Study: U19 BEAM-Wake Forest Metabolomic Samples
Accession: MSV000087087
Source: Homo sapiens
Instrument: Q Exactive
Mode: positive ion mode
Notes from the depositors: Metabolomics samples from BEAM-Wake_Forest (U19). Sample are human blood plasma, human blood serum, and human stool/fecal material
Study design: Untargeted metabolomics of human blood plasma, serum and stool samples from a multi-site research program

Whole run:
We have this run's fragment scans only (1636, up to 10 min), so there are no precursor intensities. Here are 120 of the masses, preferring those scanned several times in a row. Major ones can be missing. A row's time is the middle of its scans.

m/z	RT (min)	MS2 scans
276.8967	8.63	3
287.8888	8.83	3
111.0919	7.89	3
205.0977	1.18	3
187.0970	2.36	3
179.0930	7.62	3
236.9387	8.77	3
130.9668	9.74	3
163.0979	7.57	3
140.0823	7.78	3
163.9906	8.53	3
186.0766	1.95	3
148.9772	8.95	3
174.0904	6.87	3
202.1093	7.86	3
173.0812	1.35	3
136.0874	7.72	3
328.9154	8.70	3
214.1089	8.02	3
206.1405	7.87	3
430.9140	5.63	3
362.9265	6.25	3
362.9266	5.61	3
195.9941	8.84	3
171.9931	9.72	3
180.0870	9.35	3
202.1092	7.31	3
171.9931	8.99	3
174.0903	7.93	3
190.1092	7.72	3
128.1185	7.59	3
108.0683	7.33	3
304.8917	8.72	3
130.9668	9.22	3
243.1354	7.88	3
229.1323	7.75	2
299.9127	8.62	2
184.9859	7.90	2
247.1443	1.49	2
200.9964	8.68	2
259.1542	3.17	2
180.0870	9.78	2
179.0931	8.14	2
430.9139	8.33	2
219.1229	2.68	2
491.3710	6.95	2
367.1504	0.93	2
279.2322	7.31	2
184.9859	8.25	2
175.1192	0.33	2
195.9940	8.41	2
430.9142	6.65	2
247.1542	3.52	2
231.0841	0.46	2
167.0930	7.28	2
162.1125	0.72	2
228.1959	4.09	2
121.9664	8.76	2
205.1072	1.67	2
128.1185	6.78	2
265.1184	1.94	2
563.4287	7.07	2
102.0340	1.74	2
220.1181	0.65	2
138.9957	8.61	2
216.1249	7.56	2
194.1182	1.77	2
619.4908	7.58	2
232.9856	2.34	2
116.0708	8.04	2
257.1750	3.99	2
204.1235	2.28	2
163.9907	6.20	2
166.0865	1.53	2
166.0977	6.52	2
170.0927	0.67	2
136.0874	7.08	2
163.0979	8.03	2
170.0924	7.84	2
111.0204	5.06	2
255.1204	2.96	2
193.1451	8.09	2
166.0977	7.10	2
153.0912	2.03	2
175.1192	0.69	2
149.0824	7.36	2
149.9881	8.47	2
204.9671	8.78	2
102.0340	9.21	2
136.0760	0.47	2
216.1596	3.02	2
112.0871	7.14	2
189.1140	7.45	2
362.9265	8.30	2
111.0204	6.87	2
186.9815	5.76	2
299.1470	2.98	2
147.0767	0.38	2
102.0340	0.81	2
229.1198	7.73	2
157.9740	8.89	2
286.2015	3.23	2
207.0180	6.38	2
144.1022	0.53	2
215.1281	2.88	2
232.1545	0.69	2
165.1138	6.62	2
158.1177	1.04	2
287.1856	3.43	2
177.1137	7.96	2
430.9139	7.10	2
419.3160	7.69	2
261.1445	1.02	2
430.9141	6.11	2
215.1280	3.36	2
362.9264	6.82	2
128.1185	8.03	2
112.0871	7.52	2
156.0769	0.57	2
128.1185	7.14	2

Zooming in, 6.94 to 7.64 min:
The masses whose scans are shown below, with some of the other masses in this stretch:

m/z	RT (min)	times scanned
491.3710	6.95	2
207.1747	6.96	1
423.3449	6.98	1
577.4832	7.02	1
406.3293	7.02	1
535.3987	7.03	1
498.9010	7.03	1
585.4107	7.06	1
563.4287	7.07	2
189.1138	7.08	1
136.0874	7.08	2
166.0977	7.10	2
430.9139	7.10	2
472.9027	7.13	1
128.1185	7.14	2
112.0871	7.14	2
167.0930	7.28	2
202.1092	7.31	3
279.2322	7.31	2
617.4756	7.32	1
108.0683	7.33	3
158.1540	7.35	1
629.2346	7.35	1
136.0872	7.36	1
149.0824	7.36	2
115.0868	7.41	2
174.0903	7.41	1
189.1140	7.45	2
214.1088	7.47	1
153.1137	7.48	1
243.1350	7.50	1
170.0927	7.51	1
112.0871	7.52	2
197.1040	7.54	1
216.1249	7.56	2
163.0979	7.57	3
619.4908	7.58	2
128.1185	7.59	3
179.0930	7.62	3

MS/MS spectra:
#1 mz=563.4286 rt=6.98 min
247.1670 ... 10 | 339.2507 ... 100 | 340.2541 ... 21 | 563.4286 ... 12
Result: Best ion formula, uncertain: C32H60NaO6+. Estimated probability 0.59.
Assigned peaks:
- 247.1670 = C14H24NaO2+
- 339.2507 = C18H36NaO4+
- 563.4286 = C32H60NaO6+ (precursor)

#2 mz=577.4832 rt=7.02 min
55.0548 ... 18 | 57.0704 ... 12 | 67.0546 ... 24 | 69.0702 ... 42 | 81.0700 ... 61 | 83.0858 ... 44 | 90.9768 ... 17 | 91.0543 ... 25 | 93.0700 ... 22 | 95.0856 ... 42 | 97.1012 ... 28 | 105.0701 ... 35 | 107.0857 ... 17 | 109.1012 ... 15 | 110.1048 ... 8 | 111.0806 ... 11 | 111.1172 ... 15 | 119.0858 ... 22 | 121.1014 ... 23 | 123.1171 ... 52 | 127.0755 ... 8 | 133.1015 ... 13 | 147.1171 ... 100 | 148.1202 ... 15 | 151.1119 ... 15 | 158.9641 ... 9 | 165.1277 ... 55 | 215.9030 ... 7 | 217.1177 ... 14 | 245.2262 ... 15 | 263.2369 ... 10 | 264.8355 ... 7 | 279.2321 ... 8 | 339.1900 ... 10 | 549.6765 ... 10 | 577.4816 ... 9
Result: Best ion formula, uncertain: C36H65O5+. The call may need more than this one scan. Estimated probability 0.71.
Assigned peaks:
- 55.0548 = C4H7+
- 57.0704 = C4H9+
- 67.0546 = C5H7+
- 69.0702 = C5H9+
- 81.0700 = C6H9+
- 83.0858 = C6H11+
- 91.0543 = C7H7+
- 93.0700 = C7H9+
- 95.0856 = C7H11+
- 97.1012 = C7H13+
- 105.0701 = C8H9+
- 107.0857 = C8H11+
- 109.1012 = C8H13+
- 111.0806 = C7H11O+
- 111.1172 = C8H15+
- 119.0858 = C9H11+
- 121.1014 = C9H13+
- 123.1171 = C9H15+
- 127.0755 = C7H11O2+
- 133.1015 = C10H13+
- 147.1171 = C11H15+
- 151.1119 = C10H15O+
- 165.1277 = C11H17O+
- 245.2262 = C18H29+
- 263.2369 = C18H31O+
- 279.2321 = C18H31O2+
- 577.4816 = C36H65O5+ (precursor)

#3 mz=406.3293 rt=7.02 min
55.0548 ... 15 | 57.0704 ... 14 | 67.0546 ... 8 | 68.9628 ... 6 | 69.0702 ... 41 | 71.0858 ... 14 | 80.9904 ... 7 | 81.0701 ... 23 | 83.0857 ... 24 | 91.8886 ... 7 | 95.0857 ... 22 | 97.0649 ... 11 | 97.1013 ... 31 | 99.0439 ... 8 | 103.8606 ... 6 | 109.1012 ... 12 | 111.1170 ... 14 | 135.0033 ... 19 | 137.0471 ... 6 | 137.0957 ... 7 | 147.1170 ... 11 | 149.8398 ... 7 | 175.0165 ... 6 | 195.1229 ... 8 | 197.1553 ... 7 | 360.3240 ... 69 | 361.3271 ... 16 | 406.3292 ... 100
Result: Ion C23H45NNaO3+, likely [M+Na]+ of C23H45NO3; structure open. This ion alone may not settle the call. Estimated probability 0.83.
Assigned peaks:
- 55.0548 = C4H7+
- 57.0704 = C4H9+
- 67.0546 = C5H7+
- 69.0702 = C5H9+
- 71.0858 = C5H11+
- 81.0701 = C6H9+
- 83.0857 = C6H11+
- 95.0857 = C7H11+
- 97.0649 = C6H9O+
- 97.1013 = C7H13+
- 99.0439 = C5H7O2+
- 109.1012 = C8H13+
- 111.1170 = C8H15+
- 137.0957 = C9H13O+
- 147.1170 = C11H15+
- 360.3240 = C22H43NNaO+ (loss of CH2O2)
- 406.3292 = C23H45NNaO3+ (precursor)

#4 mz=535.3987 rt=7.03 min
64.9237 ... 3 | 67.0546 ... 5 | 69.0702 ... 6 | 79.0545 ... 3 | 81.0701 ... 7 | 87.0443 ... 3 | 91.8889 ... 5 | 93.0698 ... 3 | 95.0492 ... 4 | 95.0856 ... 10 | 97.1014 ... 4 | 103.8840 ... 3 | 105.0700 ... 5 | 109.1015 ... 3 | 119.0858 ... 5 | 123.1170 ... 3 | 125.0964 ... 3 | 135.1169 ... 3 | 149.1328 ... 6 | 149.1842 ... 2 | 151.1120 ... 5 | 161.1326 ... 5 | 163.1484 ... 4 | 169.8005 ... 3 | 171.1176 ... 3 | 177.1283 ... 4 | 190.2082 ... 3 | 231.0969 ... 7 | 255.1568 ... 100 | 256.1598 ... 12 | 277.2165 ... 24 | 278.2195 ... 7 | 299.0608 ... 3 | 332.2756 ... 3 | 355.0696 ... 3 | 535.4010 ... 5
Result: By mass alone: 161.1326 C12H17+, 149.1328 C11H17+, 95.0856 C7H11+, 81.0701 C6H9+, 69.0702 C5H9+.

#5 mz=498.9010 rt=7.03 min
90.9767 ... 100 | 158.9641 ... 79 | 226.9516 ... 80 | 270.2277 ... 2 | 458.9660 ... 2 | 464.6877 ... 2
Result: Likely salt cluster ion. Estimated probability 0.96.

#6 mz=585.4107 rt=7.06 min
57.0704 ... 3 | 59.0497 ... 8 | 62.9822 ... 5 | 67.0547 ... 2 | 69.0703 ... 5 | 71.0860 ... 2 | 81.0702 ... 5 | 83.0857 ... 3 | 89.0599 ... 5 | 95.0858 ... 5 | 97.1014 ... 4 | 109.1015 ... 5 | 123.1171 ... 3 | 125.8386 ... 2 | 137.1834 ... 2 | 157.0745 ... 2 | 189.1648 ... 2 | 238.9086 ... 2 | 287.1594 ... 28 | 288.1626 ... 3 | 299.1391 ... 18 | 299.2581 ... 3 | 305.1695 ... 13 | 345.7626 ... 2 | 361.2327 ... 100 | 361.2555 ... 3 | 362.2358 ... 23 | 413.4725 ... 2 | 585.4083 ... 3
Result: Best ion formula, uncertain: C31H57N2O8+. This scan alone may not settle the call. Estimated probability 0.74.
Assigned peaks:
- 59.0497 = C3H7O+
- 69.0703 = C5H9+
- 81.0702 = C6H9+
- 95.0858 = C7H11+
- 97.1014 = C7H13+
- 109.1015 = C8H13+
- 299.1391 = C17H19N2O3+
- 361.2327 = C17H33N2O6+
- 585.4083 = C31H57N2O8+ (precursor)

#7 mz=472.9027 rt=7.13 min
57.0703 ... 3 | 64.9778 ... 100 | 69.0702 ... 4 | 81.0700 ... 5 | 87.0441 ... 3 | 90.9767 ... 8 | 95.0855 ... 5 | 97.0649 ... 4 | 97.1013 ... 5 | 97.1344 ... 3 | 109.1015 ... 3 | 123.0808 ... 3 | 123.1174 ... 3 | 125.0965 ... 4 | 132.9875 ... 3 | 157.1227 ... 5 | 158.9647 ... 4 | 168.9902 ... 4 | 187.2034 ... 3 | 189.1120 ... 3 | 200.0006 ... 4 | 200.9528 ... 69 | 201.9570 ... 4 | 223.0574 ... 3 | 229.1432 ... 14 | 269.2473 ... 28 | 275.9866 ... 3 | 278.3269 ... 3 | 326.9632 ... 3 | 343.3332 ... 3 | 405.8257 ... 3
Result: By mass alone: 157.1227 C9H17O2+, 81.0700 C6H9+.

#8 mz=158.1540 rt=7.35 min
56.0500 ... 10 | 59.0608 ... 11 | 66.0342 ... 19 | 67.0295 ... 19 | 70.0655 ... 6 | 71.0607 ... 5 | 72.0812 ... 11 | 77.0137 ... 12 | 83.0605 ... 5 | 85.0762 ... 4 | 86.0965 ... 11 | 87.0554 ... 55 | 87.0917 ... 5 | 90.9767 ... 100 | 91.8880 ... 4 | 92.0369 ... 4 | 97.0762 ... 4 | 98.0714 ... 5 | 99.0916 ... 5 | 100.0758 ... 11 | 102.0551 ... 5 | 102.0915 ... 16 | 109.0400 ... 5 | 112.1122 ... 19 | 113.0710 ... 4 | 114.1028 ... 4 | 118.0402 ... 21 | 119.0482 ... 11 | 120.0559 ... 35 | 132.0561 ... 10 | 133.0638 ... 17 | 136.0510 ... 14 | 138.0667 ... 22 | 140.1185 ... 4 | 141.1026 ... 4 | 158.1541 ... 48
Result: Ion C9H20NO+, likely [M+H]+ of C9H19NO; structure open. Much of the strong signal is not assigned to this ion.

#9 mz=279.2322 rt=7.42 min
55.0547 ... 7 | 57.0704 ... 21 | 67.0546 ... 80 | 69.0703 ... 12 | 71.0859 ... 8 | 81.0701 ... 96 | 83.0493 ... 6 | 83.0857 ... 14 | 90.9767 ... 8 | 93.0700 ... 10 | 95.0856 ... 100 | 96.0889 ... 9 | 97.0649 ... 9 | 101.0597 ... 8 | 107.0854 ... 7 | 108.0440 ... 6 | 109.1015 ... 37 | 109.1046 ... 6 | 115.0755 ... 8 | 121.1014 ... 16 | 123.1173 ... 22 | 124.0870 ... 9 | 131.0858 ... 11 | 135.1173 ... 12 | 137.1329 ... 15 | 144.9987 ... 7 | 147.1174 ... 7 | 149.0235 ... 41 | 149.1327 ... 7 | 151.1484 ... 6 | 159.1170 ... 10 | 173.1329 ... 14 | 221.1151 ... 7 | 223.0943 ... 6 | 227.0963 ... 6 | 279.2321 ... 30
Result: Composition C18H31O2+; not identified further. Estimated probability 1.00.
Assigned peaks:
- 55.0547 = C4H7+
- 57.0704 = C4H9+
- 67.0546 = C5H7+
- 69.0703 = C5H9+
- 71.0859 = C5H11+
- 81.0701 = C6H9+
- 83.0493 = C5H7O+
- 83.0857 = C6H11+
- 93.0700 = C7H9+
- 95.0856 = C7H11+
- 97.0649 = C6H9O+
- 101.0597 = C5H9O2+
- 107.0854 = C8H11+
- 109.1015 = C8H13+
- 115.0755 = C6H11O2+
- 121.1014 = C9H13+
- 123.1173 = C9H15+
- 131.0858 = C10H11+
- 135.1173 = C10H15+
- 137.1329 = C10H17+
- 147.1174 = C11H15+
- 149.1327 = C11H17+
- 151.1484 = C11H19+
- 279.2321 = C18H31O2+ (precursor)

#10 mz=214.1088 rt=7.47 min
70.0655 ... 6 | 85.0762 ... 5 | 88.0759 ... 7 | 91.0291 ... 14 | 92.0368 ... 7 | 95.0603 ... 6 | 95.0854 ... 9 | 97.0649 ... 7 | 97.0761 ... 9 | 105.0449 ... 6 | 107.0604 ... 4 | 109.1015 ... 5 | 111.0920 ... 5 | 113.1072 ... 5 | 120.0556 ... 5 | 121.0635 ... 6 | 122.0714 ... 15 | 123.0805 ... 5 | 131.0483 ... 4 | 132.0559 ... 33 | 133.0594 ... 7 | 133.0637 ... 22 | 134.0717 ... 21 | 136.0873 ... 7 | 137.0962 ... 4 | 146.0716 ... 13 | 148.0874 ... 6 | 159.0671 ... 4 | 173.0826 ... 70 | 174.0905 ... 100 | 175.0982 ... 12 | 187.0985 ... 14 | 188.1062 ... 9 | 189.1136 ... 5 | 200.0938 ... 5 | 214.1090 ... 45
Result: Composition C11H12N5+; not identified further. Estimated probability 0.96.
Assigned peaks:
- 70.0655 = C4H8N+
- 91.0291 = C5H3N2+
- 95.0603 = C5H7N2+
- 97.0761 = C5H9N2+
- 105.0449 = C6H5N2+
- 107.0604 = C6H7N2+
- 120.0556 = C6H6N3+ (loss of C5H6N2)
- 122.0714 = C6H8N3+ (loss of C5H4N2)
- 132.0559 = C7H6N3+ (loss of C4H6N2)
- 133.0637 = C7H7N3+•
- 134.0717 = C7H8N3+ (loss of C4H4N2)
- 136.0873 = C7H10N3+ (loss of C4H2N2)
- 146.0716 = C8H8N3+ (loss of C3H4N2)
- 148.0874 = C8H10N3+ (loss of C3H2N2)
- 159.0671 = C8H7N4+ (loss of C3H5N)
- 173.0826 = C9H9N4+ (loss of C2H3N)
- 174.0905 = C9H10N4+•
- 175.0982 = C9H11N4+ (loss of C2HN)
- 187.0985 = C10H11N4+ (loss of HCN)
- 200.0938 = C10H10N5+ (loss of CH2)
- 214.1090 = C11H12N5+ (precursor)

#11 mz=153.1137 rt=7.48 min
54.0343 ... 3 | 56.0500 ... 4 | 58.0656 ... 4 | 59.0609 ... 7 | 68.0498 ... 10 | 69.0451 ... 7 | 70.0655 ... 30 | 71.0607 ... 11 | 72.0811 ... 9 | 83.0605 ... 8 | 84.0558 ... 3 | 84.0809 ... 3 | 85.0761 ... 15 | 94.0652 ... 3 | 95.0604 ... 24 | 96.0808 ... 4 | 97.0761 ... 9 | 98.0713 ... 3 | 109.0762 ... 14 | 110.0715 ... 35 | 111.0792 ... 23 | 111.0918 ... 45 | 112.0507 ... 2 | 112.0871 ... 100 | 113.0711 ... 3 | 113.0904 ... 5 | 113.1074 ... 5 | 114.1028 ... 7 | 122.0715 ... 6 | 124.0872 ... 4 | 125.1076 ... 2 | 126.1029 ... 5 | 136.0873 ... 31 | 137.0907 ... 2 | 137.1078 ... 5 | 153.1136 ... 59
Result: Composition C7H13N4+; not identified further. Estimated probability 1.00.
Assigned peaks:
- 56.0500 = C3H6N+ (loss of C4H7N3)
- 58.0656 = C3H8N+ (loss of C4H5N3)
- 59.0609 = C2H7N2+ (loss of C5H6N2)
- 68.0498 = C4H6N+ (loss of C3H7N3)
- 69.0451 = C3H5N2+ (loss of C4H8N2)
- 70.0655 = C4H8N+ (loss of C3H5N3)
- 71.0607 = C3H7N2+ (loss of C4H6N2)
- 72.0811 = C4H10N+ (loss of C3H3N3)
- 83.0605 = C4H7N2+ (loss of C3H6N2)
- 85.0761 = C4H9N2+ (loss of C3H4N2)
- 95.0604 = C5H7N2+ (loss of C2H6N2)
- 97.0761 = C5H9N2+ (loss of C2H4N2)
- 109.0762 = C6H9N2+ (loss of CH4N2)
- 110.0715 = C5H8N3+ (loss of C2H5N)
- 111.0918 = C6H11N2+ (loss of CH2N2)
- 112.0871 = C5H10N3+ (loss of C2H3N)
- 113.1074 = C6H13N2+ (loss of CN2)
- 114.1028 = C5H12N3+ (loss of C2HN)
- 122.0715 = C6H8N3+ (loss of CH5N)
- 126.1029 = C6H12N3+ (loss of HCN)
- 136.0873 = C7H10N3+ (loss of NH3)
- 153.1136 = C7H13N4+ (precursor)

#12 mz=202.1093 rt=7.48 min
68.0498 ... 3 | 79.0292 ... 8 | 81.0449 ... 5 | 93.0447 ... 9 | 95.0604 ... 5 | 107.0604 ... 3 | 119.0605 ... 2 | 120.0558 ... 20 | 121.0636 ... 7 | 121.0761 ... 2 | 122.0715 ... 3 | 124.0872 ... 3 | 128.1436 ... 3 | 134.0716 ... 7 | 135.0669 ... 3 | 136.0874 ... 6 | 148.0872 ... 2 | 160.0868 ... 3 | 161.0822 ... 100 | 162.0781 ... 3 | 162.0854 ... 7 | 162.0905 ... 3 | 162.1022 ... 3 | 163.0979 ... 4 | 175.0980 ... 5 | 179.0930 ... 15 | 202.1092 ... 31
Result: Composition C10H12N5+; not identified further. Estimated probability 0.99.
Assigned peaks:
- 79.0292 = C4H3N2+
- 81.0449 = C4H5N2+
- 93.0447 = C5H5N2+
- 95.0604 = C5H7N2+
- 120.0558 = C6H6N3+ (loss of C4H6N2)
- 134.0716 = C7H8N3+ (loss of C3H4N2)
- 136.0874 = C7H10N3+ (loss of C3H2N2)
- 161.0822 = C8H9N4+ (loss of C2H3N)
- 163.0979 = C8H11N4+ (loss of C2HN)
- 175.0980 = C9H11N4+ (loss of HCN)
- 202.1092 = C10H12N5+ (precursor)

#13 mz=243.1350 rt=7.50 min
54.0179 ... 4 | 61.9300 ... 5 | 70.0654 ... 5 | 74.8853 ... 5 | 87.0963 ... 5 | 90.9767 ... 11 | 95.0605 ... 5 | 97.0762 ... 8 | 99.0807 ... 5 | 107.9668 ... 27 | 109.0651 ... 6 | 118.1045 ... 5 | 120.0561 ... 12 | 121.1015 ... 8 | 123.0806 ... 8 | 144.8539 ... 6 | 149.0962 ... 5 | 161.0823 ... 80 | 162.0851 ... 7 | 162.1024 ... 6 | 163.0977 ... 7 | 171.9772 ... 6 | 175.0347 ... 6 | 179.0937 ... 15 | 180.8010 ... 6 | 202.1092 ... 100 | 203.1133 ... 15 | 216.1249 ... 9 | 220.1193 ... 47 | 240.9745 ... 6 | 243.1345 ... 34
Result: Composition C12H15N6+; not identified further. This ion alone may not settle the call. Estimated probability 0.95.
Assigned peaks:
- 70.0654 = C4H8N+
- 95.0605 = C5H7N2+
- 97.0762 = C5H9N2+
- 120.0561 = C6H6N3+
- 161.0823 = C8H9N4+ (loss of C4H6N2)
- 162.1024 = C9H12N3+ (loss of C3H3N3)
- 163.0977 = C8H11N4+ (loss of C4H4N2)
- 202.1092 = C10H12N5+ (loss of C2H3N)
- 216.1249 = C11H14N5+ (loss of HCN)
- 243.1345 = C12H15N6+ (precursor)

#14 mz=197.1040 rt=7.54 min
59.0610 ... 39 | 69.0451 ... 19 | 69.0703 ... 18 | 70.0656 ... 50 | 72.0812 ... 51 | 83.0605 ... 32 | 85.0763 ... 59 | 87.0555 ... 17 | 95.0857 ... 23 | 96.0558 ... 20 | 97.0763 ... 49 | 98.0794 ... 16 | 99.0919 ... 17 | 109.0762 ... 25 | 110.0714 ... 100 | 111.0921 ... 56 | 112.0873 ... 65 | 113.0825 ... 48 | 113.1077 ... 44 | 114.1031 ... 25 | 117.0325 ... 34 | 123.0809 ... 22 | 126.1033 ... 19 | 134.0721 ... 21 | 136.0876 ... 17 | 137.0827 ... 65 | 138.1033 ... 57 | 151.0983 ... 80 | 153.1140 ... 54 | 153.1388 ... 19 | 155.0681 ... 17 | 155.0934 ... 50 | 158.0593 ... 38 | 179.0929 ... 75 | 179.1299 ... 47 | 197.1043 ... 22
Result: Best ion formula, uncertain: C8H13N4O2+. Estimated probability 0.72.
Assigned peaks:
- 59.0610 = C2H7N2+
- 69.0451 = C3H5N2+
- 69.0703 = C5H9+
- 70.0656 = C4H8N+
- 72.0812 = C4H10N+
- 83.0605 = C4H7N2+
- 85.0763 = C4H9N2+
- 87.0555 = C3H7N2O+
- 96.0558 = C4H6N3+
- 97.0763 = C5H9N2+
- 99.0919 = C5H11N2+ (loss of C3H2N2O2)
- 109.0762 = C6H9N2+ (loss of C2H4N2O2)
- 110.0714 = C5H8N3+ (loss of C3H5NO2)
- 111.0921 = C6H11N2+ (loss of C2H2N2O2)
- 112.0873 = C5H10N3+ (loss of C3H3NO2)
- 113.0825 = C4H9N4+ (loss of C4H4O2)
- 113.1077 = C6H13N2+ (loss of C2N2O2)
- 114.1031 = C5H12N3+ (loss of C3HNO2)
- 126.1033 = C6H12N3+ (loss of C2HNO2)
- 134.0721 = C7H8N3+ (loss of CH5NO2)
- 136.0876 = C7H10N3+ (loss of CH3NO2)
- 137.0827 = C6H9N4+ (loss of C2H4O2)
- 138.1033 = C7H12N3+ (loss of CHNO2)
- 151.0983 = C7H11N4+ (loss of CH2O2)
- 153.1140 = C7H13N4+ (loss of CO2)
- 155.0934 = C6H11N4O+ (loss of C2H2O)
- 179.0929 = C8H11N4O+ (loss of H2O)
- 197.1043 = C8H13N4O2+ (precursor)

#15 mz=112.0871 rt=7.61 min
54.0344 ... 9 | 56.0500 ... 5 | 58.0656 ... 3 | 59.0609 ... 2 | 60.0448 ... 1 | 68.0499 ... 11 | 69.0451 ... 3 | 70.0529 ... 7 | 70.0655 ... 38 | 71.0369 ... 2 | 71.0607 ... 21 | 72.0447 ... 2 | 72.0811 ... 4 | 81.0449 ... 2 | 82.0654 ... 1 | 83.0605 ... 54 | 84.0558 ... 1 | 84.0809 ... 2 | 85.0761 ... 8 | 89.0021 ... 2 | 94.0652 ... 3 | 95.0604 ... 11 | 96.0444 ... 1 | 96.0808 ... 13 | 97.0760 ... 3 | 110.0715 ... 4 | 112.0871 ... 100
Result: Composition C5H10N3+; not identified further. Estimated probability 1.00.
Assigned peaks:
- 54.0344 = C3H4N+ (loss of C2H6N2)
- 56.0500 = C3H6N+ (loss of C2H4N2)
- 58.0656 = C3H8N+ (loss of C2H2N2)
- 68.0499 = C4H6N+ (loss of CH4N2)
- 69.0451 = C3H5N2+ (loss of C2H5N)
- 70.0655 = C4H8N+ (loss of CH2N2)
- 71.0607 = C3H7N2+ (loss of C2H3N)
- 72.0811 = C4H10N+ (loss of CN2)
- 83.0605 = C4H7N2+ (loss of CH3N)
- 85.0761 = C4H9N2+ (loss of HCN)
- 95.0604 = C5H7N2+ (loss of NH3)
- 112.0871 = C5H10N3+ (precursor)

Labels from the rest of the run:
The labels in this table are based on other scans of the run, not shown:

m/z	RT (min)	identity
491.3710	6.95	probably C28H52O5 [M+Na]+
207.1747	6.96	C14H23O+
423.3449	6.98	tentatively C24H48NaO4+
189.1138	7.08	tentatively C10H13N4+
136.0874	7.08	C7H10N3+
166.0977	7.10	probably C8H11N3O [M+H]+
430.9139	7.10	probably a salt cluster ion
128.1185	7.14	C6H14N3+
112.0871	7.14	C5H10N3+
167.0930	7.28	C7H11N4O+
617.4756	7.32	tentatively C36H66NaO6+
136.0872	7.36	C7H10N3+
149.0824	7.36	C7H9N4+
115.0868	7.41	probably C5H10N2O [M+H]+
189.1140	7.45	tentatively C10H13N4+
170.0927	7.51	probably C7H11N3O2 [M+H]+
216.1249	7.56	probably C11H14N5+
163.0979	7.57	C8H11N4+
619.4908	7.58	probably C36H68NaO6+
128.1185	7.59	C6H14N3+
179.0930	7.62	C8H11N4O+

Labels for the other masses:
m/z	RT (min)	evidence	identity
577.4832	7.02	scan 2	tentatively C36H65O5+
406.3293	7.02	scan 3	probably C23H45NO3 [M+Na]+
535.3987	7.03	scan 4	unlabelled
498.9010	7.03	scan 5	probably a salt cluster ion
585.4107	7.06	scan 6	tentatively C31H57N2O8+
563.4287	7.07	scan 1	tentatively C32H60NaO6+
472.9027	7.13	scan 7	unlabelled
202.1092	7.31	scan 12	C10H12N5+
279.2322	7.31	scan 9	C18H31O2+
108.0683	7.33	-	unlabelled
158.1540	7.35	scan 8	probably C9H19NO [M+H]+ (the spectrum may be mixed)
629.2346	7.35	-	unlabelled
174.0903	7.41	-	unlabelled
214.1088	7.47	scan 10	C11H12N5+
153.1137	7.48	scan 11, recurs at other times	C7H13N4+ (perhaps background, or a peak's tail)
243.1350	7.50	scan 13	probably C12H15N6+
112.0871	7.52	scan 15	C5H10N3+
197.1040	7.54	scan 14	tentatively C8H13N4O2+